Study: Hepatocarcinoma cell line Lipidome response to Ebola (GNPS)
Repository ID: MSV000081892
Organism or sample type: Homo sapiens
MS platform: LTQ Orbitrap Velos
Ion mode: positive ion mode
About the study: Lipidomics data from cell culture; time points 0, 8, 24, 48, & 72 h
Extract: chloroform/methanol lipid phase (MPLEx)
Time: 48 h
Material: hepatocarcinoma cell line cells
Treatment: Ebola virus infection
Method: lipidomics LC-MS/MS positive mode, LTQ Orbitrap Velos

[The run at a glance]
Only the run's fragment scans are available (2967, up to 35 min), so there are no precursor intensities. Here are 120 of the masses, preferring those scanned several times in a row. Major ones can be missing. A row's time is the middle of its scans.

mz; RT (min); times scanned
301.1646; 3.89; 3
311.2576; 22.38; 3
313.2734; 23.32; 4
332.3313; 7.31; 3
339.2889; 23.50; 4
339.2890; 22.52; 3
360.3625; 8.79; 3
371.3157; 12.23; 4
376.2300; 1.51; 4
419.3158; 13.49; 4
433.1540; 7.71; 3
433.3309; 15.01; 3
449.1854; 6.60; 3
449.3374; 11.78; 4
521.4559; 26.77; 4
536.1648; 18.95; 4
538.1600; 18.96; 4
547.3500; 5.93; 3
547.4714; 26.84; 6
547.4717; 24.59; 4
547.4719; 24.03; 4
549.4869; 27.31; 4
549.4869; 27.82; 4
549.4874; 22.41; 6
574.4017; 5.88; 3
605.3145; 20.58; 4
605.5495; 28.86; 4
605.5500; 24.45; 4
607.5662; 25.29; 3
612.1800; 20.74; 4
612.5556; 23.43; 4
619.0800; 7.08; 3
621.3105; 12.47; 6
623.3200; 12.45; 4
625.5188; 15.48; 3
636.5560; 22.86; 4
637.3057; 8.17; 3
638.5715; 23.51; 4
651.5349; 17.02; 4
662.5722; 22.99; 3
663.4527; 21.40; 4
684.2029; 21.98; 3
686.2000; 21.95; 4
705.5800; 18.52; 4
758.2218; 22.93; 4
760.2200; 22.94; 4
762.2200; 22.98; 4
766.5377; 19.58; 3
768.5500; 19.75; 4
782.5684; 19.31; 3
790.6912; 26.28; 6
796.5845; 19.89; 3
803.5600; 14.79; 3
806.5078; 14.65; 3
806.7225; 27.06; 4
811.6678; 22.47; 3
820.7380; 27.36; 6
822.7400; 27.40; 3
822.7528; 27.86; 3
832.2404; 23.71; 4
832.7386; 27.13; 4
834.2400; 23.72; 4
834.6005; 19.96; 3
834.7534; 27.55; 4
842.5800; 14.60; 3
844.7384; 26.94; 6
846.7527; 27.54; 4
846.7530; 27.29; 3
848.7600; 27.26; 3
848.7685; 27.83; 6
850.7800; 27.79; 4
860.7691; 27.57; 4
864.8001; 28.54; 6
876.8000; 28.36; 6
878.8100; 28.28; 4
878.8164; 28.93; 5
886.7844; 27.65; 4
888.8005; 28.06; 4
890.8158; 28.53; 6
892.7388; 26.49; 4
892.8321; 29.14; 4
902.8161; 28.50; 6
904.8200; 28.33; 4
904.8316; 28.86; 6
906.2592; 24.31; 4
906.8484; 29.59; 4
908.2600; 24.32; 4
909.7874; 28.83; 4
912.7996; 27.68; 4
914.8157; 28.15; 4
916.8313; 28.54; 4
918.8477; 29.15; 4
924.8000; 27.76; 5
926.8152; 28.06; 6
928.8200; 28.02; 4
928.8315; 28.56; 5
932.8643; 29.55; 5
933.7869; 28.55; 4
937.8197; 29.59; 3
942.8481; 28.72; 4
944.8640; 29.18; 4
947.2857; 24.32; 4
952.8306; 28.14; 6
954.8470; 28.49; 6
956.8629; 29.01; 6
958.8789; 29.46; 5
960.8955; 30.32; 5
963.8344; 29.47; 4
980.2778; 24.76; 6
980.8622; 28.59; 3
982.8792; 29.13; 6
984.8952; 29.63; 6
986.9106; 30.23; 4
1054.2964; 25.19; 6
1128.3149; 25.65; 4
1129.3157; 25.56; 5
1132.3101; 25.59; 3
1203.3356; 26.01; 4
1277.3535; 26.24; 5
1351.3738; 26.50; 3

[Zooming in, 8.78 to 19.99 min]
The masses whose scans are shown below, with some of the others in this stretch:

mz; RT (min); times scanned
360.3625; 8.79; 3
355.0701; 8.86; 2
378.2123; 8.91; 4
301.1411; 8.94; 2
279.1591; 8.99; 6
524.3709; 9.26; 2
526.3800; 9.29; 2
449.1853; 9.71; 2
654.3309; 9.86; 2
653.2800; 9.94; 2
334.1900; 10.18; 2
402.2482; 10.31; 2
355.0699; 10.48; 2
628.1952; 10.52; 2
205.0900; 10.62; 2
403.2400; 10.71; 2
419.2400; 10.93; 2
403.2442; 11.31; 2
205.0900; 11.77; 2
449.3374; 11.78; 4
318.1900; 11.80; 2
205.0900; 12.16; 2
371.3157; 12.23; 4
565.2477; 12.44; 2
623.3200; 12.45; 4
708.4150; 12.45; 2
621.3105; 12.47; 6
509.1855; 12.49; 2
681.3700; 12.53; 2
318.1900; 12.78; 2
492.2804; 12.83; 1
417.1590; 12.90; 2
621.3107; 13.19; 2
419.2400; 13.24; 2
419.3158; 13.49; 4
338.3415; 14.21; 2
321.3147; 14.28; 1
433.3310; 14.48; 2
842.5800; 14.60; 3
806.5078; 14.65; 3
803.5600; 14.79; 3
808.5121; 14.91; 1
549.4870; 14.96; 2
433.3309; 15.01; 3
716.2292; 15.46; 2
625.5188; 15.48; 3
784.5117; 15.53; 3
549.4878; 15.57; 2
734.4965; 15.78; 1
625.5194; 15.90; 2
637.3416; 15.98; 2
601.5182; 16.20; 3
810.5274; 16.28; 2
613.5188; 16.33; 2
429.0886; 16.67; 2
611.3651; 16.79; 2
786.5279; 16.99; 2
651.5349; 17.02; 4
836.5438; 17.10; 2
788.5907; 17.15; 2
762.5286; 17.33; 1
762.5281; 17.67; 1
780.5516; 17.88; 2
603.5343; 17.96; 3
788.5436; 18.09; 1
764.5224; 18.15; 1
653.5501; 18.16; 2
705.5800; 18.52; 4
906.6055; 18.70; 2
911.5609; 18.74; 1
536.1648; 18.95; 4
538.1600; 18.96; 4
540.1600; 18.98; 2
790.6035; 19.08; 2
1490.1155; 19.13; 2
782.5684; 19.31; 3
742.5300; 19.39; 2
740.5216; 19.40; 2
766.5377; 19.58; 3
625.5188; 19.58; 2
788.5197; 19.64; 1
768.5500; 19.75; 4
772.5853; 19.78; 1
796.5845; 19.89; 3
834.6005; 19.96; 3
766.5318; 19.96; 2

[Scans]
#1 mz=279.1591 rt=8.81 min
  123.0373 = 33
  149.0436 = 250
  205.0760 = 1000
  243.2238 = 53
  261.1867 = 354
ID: The ion is C16H23O4+. This scan alone may not settle the call. Some main peaks are unassigned, so the spectrum may be mixed.

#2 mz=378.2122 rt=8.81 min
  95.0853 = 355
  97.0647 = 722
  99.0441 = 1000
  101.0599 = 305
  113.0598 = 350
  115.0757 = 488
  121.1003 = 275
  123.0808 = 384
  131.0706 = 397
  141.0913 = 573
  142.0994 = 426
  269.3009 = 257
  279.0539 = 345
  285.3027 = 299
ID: Tentative composition C17H32NO8+. The call may need more than this one scan. (p = 0.64).
Annotated peaks: 141.0913: C8H13O2+; 131.0706: C6H11O3+; 123.0808: C8H11O+; 115.0757: C6H11O2+; 113.0598: C6H9O2+; 101.0599: C5H9O2+; 99.0441: C5H7O2+; 97.0647: C6H9O+; 95.0853: C7H11+

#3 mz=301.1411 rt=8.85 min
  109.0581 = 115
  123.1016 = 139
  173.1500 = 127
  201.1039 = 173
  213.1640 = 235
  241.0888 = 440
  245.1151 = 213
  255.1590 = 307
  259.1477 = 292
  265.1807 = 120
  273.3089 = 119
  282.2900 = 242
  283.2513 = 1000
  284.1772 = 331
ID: The ion is C16H22NaO4+. Another ion of the same compound would help confirm this. Some main peaks are unassigned, so the spectrum may be mixed.

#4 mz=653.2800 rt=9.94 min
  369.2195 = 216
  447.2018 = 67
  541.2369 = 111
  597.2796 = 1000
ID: Ion C36H40F3N2O6+; neutral C36H39F3N2O6, RDBE 17; structure open.

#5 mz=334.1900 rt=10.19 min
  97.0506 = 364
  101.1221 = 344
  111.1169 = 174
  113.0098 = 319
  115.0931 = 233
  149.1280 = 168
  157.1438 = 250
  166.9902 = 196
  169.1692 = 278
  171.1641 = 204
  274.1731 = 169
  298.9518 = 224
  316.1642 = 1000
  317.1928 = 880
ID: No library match. No formula scored well. Small ions: 149.1280 C6H17N2O2+, 111.1169 C8H15+, 97.0506 C3H5N4+.

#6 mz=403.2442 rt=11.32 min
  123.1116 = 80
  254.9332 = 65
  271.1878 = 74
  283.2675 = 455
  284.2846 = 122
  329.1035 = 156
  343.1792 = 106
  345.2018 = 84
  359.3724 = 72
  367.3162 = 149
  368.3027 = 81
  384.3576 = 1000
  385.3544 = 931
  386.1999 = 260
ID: Tentative composition C19H35N2O7+. Another ion of the same compound would help confirm this. Some main peaks are unassigned, so the spectrum may be mixed.

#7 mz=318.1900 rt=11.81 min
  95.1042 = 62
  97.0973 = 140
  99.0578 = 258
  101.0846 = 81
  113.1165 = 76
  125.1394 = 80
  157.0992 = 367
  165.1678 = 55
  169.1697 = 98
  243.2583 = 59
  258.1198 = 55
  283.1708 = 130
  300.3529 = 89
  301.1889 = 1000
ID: The ion is C15H28NO6+. This scan alone may not settle the call. (p = 0.97)

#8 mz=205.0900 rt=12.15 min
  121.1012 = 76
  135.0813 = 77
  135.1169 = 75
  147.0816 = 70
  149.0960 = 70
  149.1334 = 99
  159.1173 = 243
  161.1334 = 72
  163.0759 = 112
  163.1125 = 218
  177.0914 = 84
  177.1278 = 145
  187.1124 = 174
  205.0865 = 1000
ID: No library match. No formula scored well.

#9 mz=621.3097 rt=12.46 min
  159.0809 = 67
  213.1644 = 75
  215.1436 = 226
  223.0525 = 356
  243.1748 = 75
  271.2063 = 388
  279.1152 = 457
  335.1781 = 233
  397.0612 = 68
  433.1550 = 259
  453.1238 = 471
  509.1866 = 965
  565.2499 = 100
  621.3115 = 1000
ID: C33H51O7P2+; most likely C33H50O7P2 as [M+H]+. No structure assigned. (p = 0.96). Class: Benzene and substituted derivatives.
Annotated peaks: 621.3115: C33H51O7P2+ (precursor); 565.2499: C29H43O7P2+ loss of C4H8; 509.1866: C25H35O7P2+; 453.1238: C21H27O7P2+; 433.1550: C19H31O7P2+; 397.0612: C17H19O7P2+; 335.1781: C19H28O3P+; 279.1152: C15H20O3P+; 271.2063: C19H27O+; 243.1748: C17H23O+; 223.0525: C11H12O3P+; 215.1436: C15H19O+; 213.1644: C16H21+; 159.0809: C11H11O+

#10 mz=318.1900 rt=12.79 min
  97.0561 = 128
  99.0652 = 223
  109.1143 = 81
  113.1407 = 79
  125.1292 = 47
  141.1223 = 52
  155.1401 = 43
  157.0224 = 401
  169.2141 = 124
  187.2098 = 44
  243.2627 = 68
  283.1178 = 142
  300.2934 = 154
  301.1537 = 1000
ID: The ion is C15H28NO6+. This scan alone may not settle the call.

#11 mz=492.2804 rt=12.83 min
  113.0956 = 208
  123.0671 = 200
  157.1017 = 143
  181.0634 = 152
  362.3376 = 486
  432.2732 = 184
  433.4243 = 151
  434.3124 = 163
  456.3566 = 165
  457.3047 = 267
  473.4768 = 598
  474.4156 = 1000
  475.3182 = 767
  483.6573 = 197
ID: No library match. No formula scored well. Small ions: 157.1017 C12H13+.

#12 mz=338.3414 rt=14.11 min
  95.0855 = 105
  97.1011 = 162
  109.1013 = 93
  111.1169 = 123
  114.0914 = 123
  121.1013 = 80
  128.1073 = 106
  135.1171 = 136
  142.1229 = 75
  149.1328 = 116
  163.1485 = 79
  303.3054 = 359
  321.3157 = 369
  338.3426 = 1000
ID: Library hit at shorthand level: FA 22:1 amide | C22H43NO | [M+H]+.
Annotated peaks: 338.3426: C22H44NO+ (precursor); 321.3157: C22H41O+ loss of NH3; 303.3054: C22H39+ loss of H2O + NH3; 163.1485: C12H19+; 149.1328: C11H17+; 142.1229: C8H16NO+; 135.1171: C10H15+; 128.1073: C7H14NO+; 121.1013: C9H13+; 114.0914: C6H12NO+; 111.1169: C8H15+; 109.1013: C8H13+; 97.1011: C7H13+

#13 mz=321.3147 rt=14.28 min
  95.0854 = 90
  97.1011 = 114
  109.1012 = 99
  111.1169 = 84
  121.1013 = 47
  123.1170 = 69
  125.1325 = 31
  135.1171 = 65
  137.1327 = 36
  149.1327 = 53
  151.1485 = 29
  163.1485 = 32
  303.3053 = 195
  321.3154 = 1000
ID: Appears at about the same time as scan 12, and the two masses fit one molecule, C22H43NO, as [M+H]+ there and [M+H-NH3]+ here. That would make the ion C22H41O+.
Annotated peaks: 321.3154: C22H41O+ (precursor); 303.3053: C22H39+ loss of H2O; 163.1485: C12H19+; 151.1485: C11H19+; 149.1327: C11H17+; 137.1327: C10H17+; 135.1171: C10H15+; 125.1325: C9H17+; 123.1170: C9H15+; 121.1013: C9H13+; 111.1169: C8H15+; 109.1012: C8H13+; 97.1011: C7H13+; 95.0854: C7H11+

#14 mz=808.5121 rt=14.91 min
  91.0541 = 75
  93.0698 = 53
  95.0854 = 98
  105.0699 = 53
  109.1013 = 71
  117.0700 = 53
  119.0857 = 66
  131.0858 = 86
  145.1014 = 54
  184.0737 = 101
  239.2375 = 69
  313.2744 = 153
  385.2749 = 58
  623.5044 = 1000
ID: [M+H]+ of PS 38:6, C44H74NO10P (rule-based lipid annotation).
Annotated peaks: 385.2749: C25H37O3+; 313.2744: C19H37O3+; 239.2375: C16H31O+; 145.1014: C11H13+; 131.0858: C10H11+; 119.0857: C9H11+; 117.0700: C9H9+; 109.1013: C8H13+; 105.0699: C8H9+; 95.0854: C7H11+; 93.0698: C7H9+; 91.0541: C7H7+

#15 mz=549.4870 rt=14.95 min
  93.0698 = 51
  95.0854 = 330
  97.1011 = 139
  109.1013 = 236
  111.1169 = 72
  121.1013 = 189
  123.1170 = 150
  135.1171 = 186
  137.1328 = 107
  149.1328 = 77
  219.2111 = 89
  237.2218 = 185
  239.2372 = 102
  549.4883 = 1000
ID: C35H65O4+; most likely C35H66O5 as [M+H-H2O]+. No structure assigned. (p = 0.92).
Annotated peaks: 549.4883: C35H65O4+ (precursor); 239.2372: C16H31O+; 237.2218: C16H29O+; 219.2111: C16H27+; 149.1328: C11H17+; 137.1328: C10H17+; 135.1171: C10H15+; 123.1170: C9H15+; 121.1013: C9H13+; 111.1169: C8H15+; 109.1013: C8H13+; 97.1011: C7H13+; 95.0854: C7H11+; 93.0698: C7H9+

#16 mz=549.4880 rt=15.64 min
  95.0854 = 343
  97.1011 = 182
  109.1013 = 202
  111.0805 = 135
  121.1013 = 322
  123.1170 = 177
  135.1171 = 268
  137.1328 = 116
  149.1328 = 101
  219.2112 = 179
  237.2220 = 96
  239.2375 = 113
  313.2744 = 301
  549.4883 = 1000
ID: The ion is C35H65O4+. (p = 0.99).
Annotated peaks: 549.4883: C35H65O4+ (precursor); 313.2744: C19H37O3+; 239.2375: C16H31O+; 237.2220: C16H29O+; 219.2112: C16H27+; 149.1328: C11H17+; 137.1328: C10H17+; 135.1171: C10H15+; 123.1170: C9H15+; 121.1013: C9H13+; 111.0805: C7H11O+; 109.1013: C8H13+; 97.1011: C7H13+; 95.0854: C7H11+

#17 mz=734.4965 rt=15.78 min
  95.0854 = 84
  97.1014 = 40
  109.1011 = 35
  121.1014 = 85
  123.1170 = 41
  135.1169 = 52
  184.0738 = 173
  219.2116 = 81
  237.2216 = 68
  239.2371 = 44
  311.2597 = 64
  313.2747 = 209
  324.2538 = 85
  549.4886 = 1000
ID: [M+H]+ of PS 32:1, C38H72NO10P (rule-based lipid annotation).
Annotated peaks: 549.4886: C35H65O4+; 324.2538: C19H34NO3+; 313.2747: C19H37O3+; 311.2597: C19H35O3+; 239.2371: C16H31O+; 237.2216: C16H29O+; 219.2116: C16H27+; 135.1169: C10H15+; 123.1170: C9H15+; 121.1014: C9H13+; 95.0854: C7H11+

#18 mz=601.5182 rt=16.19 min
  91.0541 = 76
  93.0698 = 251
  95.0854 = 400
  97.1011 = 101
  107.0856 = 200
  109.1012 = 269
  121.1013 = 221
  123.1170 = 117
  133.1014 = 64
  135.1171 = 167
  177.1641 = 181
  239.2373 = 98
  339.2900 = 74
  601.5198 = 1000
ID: C39H69O4+; most likely C39H70O5 as [M+H-H2O]+. No structure assigned. (p = 0.96). Class: Glycerolipids.
Annotated peaks: 601.5198: C39H69O4+ (precursor); 339.2900: C21H39O3+; 239.2373: C16H31O+; 177.1641: C13H21+; 135.1171: C10H15+; 133.1014: C10H13+; 123.1170: C9H15+; 121.1013: C9H13+; 109.1012: C8H13+; 107.0856: C8H11+; 97.1011: C7H13+; 95.0854: C7H11+; 93.0698: C7H9+; 91.0541: C7H7+

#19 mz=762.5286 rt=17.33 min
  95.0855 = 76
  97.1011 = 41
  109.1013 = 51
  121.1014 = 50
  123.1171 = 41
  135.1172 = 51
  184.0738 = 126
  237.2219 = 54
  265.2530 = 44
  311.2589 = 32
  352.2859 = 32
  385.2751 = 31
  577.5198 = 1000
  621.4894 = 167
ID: phosphatidylserine; PS 34:1; C40H76NO10P; [M+H]+. Only the total of carbons and double bonds is known.
Annotated peaks: 577.5198: C37H69O4+; 265.2530: C18H33O+; 237.2219: C16H29O+; 135.1172: C10H15+; 123.1171: C9H15+; 121.1014: C9H13+; 109.1013: C8H13+; 97.1011: C7H13+; 95.0855: C7H11+

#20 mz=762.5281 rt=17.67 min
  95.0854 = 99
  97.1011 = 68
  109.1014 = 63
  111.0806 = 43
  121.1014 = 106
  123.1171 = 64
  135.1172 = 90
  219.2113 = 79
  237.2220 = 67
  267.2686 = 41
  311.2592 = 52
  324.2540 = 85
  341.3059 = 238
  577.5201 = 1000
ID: Lipid: PS 34:1 (C40H76NO10P, [M+H]+). Only the total of carbons and double bonds is known.
Annotated peaks: 577.5201: C37H69O4+; 341.3059: C21H41O3+; 324.2540: C19H34NO3+; 311.2592: C19H35O3+; 267.2686: C18H35O+; 237.2220: C16H29O+; 219.2113: C16H27+; 135.1172: C10H15+; 123.1171: C9H15+; 121.1014: C9H13+; 111.0806: C7H11O+; 109.1014: C8H13+; 97.1011: C7H13+; 95.0854: C7H11+

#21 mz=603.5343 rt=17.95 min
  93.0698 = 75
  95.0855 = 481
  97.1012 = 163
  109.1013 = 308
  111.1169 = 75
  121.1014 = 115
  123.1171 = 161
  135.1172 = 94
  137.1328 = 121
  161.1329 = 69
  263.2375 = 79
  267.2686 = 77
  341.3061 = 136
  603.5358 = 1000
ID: C39H71O4+; most likely C39H72O5 as [M+H-H2O]+. No structure assigned. (p = 0.92). Class: Glycerolipids.
Annotated peaks: 603.5358: C39H71O4+ (precursor); 341.3061: C21H41O3+; 267.2686: C18H35O+; 263.2375: C18H31O+; 161.1329: C12H17+; 137.1328: C10H17+; 135.1172: C10H15+; 123.1171: C9H15+; 121.1014: C9H13+; 111.1169: C8H15+; 109.1013: C8H13+; 97.1012: C7H13+; 95.0855: C7H11+; 93.0698: C7H9+

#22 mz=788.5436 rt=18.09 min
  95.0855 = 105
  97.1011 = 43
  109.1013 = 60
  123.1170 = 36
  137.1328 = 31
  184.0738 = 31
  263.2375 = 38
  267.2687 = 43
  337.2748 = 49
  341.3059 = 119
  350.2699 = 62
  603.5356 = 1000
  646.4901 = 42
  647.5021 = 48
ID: Fragments are those of a phosphatidylserine. Mass fits PS 36:2, C42H78NO10P, as [M+H]+. Only the total of carbons and double bonds is known.
Annotated peaks: 647.5021: C36H72O7P+; 603.5356: C39H71O4+; 350.2699: C21H36NO3+; 341.3059: C21H41O3+; 337.2748: C21H37O3+; 267.2687: C18H35O+; 109.1013: C8H13+; 97.1011: C7H13+; 95.0855: C7H11+

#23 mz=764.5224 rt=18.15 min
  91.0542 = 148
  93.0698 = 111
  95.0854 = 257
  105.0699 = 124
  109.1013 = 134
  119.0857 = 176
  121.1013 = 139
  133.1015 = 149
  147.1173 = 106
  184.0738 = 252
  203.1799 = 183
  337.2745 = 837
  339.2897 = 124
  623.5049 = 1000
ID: The ion is C43H75NO8P+. (p = 1.00).
Annotated peaks: 623.5049: C41H67O4+; 339.2897: C21H39O3+; 337.2745: C21H37O3+; 203.1799: C15H23+; 184.0738: C5H15NO4P+; 147.1173: C11H15+; 133.1015: C10H13+; 121.1013: C9H13+; 119.0857: C9H11+; 109.1013: C8H13+; 105.0699: C8H9+; 95.0854: C7H11+; 93.0698: C7H9+; 91.0542: C7H7+

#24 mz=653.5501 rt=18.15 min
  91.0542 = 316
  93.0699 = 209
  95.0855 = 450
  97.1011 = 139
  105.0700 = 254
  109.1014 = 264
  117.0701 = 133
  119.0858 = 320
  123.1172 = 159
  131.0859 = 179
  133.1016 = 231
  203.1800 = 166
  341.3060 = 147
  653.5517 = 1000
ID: The ion is C43H73O4+. (p = 0.98).
Annotated peaks: 653.5517: C43H73O4+ (precursor); 341.3060: C21H41O3+; 203.1800: C15H23+; 133.1016: C10H13+; 131.0859: C10H11+; 123.1172: C9H15+; 119.0858: C9H11+; 117.0701: C9H9+; 109.1014: C8H13+; 105.0700: C8H9+; 97.1011: C7H13+; 95.0855: C7H11+; 93.0699: C7H9+; 91.0542: C7H7+

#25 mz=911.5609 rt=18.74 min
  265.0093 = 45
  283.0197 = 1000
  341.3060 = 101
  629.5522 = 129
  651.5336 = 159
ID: Lipid PI 38:3 (C47H85O13P, [M+Na]+); chains and positions are not fixed. (p = 0.96).
Annotated peaks: 629.5522: C41H73O4+; 341.3060: C21H41O3+; 283.0197: C6H13NaO9P+; 265.0093: C6H11NaO8P+

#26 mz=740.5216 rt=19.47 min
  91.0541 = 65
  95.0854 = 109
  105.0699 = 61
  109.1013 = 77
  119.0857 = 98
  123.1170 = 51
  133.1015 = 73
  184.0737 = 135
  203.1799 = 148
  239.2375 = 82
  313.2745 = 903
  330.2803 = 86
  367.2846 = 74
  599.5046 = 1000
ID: The ion is C41H75NO8P+. (p = 1.00). Class: Glycerophospholipids.
Annotated peaks: 599.5046: C39H67O4+; 367.2846: C22H39O4+; 330.2803: C22H36NO+; 313.2745: C19H37O3+; 239.2375: C16H31O+; 203.1799: C15H23+; 184.0737: C5H15NO4P+; 133.1015: C10H13+; 123.1170: C9H15+; 119.0857: C9H11+; 109.1013: C8H13+; 105.0699: C8H9+; 95.0854: C7H11+; 91.0541: C7H7+

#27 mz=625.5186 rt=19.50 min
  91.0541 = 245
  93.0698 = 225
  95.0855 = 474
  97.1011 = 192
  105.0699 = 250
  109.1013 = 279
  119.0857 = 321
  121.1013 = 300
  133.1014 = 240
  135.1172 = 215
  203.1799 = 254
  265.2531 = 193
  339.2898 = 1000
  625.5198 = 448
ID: The ion is C41H69O4+. (p = 0.98).
Annotated peaks: 625.5198: C41H69O4+ (precursor); 339.2898: C21H39O3+; 265.2531: C18H33O+; 203.1799: C15H23+; 135.1172: C10H15+; 133.1014: C10H13+; 121.1013: C9H13+; 119.0857: C9H11+; 109.1013: C8H13+; 105.0699: C8H9+; 97.1011: C7H13+; 95.0855: C7H11+; 93.0698: C7H9+; 91.0541: C7H7+

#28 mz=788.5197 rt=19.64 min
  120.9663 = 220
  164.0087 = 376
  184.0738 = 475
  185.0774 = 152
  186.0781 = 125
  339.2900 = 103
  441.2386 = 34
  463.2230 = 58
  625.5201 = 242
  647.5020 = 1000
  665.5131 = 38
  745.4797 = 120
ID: Tentative composition C43H76NNaO8P+. (p = 0.84). Class: Glycerophospholipids.
Annotated peaks: 745.4797: C41H71NaO8P+ loss of C2H5N; 339.2900: C21H39O3+; 164.0087: C2H8NNaO4P+

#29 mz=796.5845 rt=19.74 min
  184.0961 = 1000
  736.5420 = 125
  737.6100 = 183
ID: Tentative composition C45H83NO8P+.
Annotated peaks: 736.5420: C43H77O7P+•; 184.0961: C9H14NO3+

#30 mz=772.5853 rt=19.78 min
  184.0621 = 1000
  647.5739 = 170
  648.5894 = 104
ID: Tentative composition C43H83NO8P+. This scan alone may not settle the call.

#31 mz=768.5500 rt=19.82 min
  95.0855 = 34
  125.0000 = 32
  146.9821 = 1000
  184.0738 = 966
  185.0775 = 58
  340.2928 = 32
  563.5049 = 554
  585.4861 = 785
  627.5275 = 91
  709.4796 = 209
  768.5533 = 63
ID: Tentative composition C41H80NNaO8P+. (p = 0.74). Class: Glycerophospholipids.
Annotated peaks: 768.5533: C41H80NNaO8P+ (precursor); 709.4796: C38H71NaO8P+ loss of C3H9N; 563.5049: C36H67O4+; 146.9821: C2H5NaO4P+

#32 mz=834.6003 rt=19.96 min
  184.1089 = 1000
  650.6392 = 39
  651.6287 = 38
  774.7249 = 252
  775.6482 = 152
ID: Tentative composition C48H85NO8P+. (p = 0.81)

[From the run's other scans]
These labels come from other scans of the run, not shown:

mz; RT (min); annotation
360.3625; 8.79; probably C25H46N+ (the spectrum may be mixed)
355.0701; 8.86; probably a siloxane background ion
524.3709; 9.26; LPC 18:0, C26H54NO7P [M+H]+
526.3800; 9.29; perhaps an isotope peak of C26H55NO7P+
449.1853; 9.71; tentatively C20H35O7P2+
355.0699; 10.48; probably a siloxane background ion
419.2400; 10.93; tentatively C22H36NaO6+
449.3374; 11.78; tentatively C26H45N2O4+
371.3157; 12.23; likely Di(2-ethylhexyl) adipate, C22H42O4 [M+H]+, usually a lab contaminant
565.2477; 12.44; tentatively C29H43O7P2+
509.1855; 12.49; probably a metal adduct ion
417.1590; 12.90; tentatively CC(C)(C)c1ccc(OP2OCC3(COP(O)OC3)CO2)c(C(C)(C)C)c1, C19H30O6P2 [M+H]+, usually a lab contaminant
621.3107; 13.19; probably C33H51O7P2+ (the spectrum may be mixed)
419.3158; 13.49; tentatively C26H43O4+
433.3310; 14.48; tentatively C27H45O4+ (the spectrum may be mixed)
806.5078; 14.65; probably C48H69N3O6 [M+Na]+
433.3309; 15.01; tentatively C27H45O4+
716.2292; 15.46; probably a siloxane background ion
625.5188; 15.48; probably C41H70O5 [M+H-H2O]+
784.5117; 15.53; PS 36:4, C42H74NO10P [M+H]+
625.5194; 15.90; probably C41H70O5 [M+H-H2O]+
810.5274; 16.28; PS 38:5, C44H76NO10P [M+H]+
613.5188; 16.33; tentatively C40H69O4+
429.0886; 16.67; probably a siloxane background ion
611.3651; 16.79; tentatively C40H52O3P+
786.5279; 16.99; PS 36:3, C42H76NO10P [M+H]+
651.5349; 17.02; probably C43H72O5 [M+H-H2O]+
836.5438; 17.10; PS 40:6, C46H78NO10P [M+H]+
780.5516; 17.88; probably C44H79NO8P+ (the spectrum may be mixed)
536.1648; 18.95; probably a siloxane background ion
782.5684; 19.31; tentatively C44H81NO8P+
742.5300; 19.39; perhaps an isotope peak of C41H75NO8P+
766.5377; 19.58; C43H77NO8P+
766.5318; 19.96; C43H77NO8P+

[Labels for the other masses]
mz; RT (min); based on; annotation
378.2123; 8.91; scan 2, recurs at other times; tentatively C17H32NO8+ (perhaps background, or a peak's tail)
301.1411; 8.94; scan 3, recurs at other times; probably C16H22NaO4+ (the spectrum may be mixed) (perhaps background, or a peak's tail)
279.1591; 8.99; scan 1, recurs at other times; probably C16H23O4+ (the spectrum may be mixed) (perhaps background, or a peak's tail)
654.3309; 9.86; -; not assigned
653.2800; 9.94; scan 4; C36H40F3N2O6+
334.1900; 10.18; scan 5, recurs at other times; not assigned (perhaps background, or a peak's tail)
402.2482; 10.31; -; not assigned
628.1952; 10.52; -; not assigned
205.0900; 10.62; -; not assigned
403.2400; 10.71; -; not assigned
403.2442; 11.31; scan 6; tentatively C19H35N2O7+ (the spectrum may be mixed)
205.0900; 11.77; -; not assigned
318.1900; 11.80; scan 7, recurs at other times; probably C15H28NO6+ (perhaps background, or a peak's tail)
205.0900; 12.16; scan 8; not assigned
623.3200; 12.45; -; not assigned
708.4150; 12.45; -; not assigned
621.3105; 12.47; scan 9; probably C33H50O7P2 [M+H]+
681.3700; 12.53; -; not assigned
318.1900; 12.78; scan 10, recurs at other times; probably C15H28NO6+ (perhaps background, or a peak's tail)
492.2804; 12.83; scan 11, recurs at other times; not assigned (perhaps background, or a peak's tail)
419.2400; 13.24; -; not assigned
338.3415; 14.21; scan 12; putatively FA 22:1 amide, C22H43NO [M+H]+, usually a lab contaminant
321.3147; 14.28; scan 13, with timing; probably [M+H-NH3]+ of the molecule that gives 338.3415 (putatively FA 22:1 amide), usually a lab contaminant
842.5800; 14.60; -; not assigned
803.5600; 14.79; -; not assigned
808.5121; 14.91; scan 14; PS 38:6, C44H74NO10P [M+H]+
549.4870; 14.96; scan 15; probably C35H66O5 [M+H-H2O]+
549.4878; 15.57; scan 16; C35H65O4+
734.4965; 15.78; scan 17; PS 32:1, C38H72NO10P [M+H]+
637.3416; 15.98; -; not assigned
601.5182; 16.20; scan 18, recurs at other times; probably C39H70O5 [M+H-H2O]+ (perhaps background, or a peak's tail)
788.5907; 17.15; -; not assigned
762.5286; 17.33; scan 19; PS 34:1, C40H76NO10P [M+H]+
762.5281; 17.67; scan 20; PS 34:1, C40H76NO10P [M+H]+
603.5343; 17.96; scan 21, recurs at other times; probably C39H72O5 [M+H-H2O]+ (perhaps background, or a peak's tail)
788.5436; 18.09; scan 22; PS 36:2, C42H78NO10P [M+H]+
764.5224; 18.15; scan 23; C43H75NO8P+
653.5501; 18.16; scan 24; C43H73O4+
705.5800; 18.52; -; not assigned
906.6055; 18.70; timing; probably [M+NH4]+ of the molecule that gives 911.5609 (PI 38:3)
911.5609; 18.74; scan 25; PI 38:3, C47H85O13P [M+Na]+
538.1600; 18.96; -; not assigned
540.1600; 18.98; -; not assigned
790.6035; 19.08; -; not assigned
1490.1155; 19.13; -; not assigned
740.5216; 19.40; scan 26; C41H75NO8P+
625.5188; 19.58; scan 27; C41H69O4+
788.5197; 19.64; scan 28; tentatively C43H76NNaO8P+
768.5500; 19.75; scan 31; tentatively C41H80NNaO8P+
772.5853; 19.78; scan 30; tentatively C43H83NO8P+
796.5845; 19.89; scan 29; tentatively C45H83NO8P+
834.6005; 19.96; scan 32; tentatively C48H85NO8P+

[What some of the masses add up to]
- At 14.21 min, 2 masses probably come from one molecule, putatively FA 22:1 amide (C22H43NO), usually a lab contaminant: 338.3415 [M+H]+ and 321.3147 [M+H-NH3]+.
- At 18.74 min, 2 masses probably come from one molecule, PI 38:3 (C47H85O13P): 911.5609 [M+Na]+ and 906.6055 [M+NH4]+.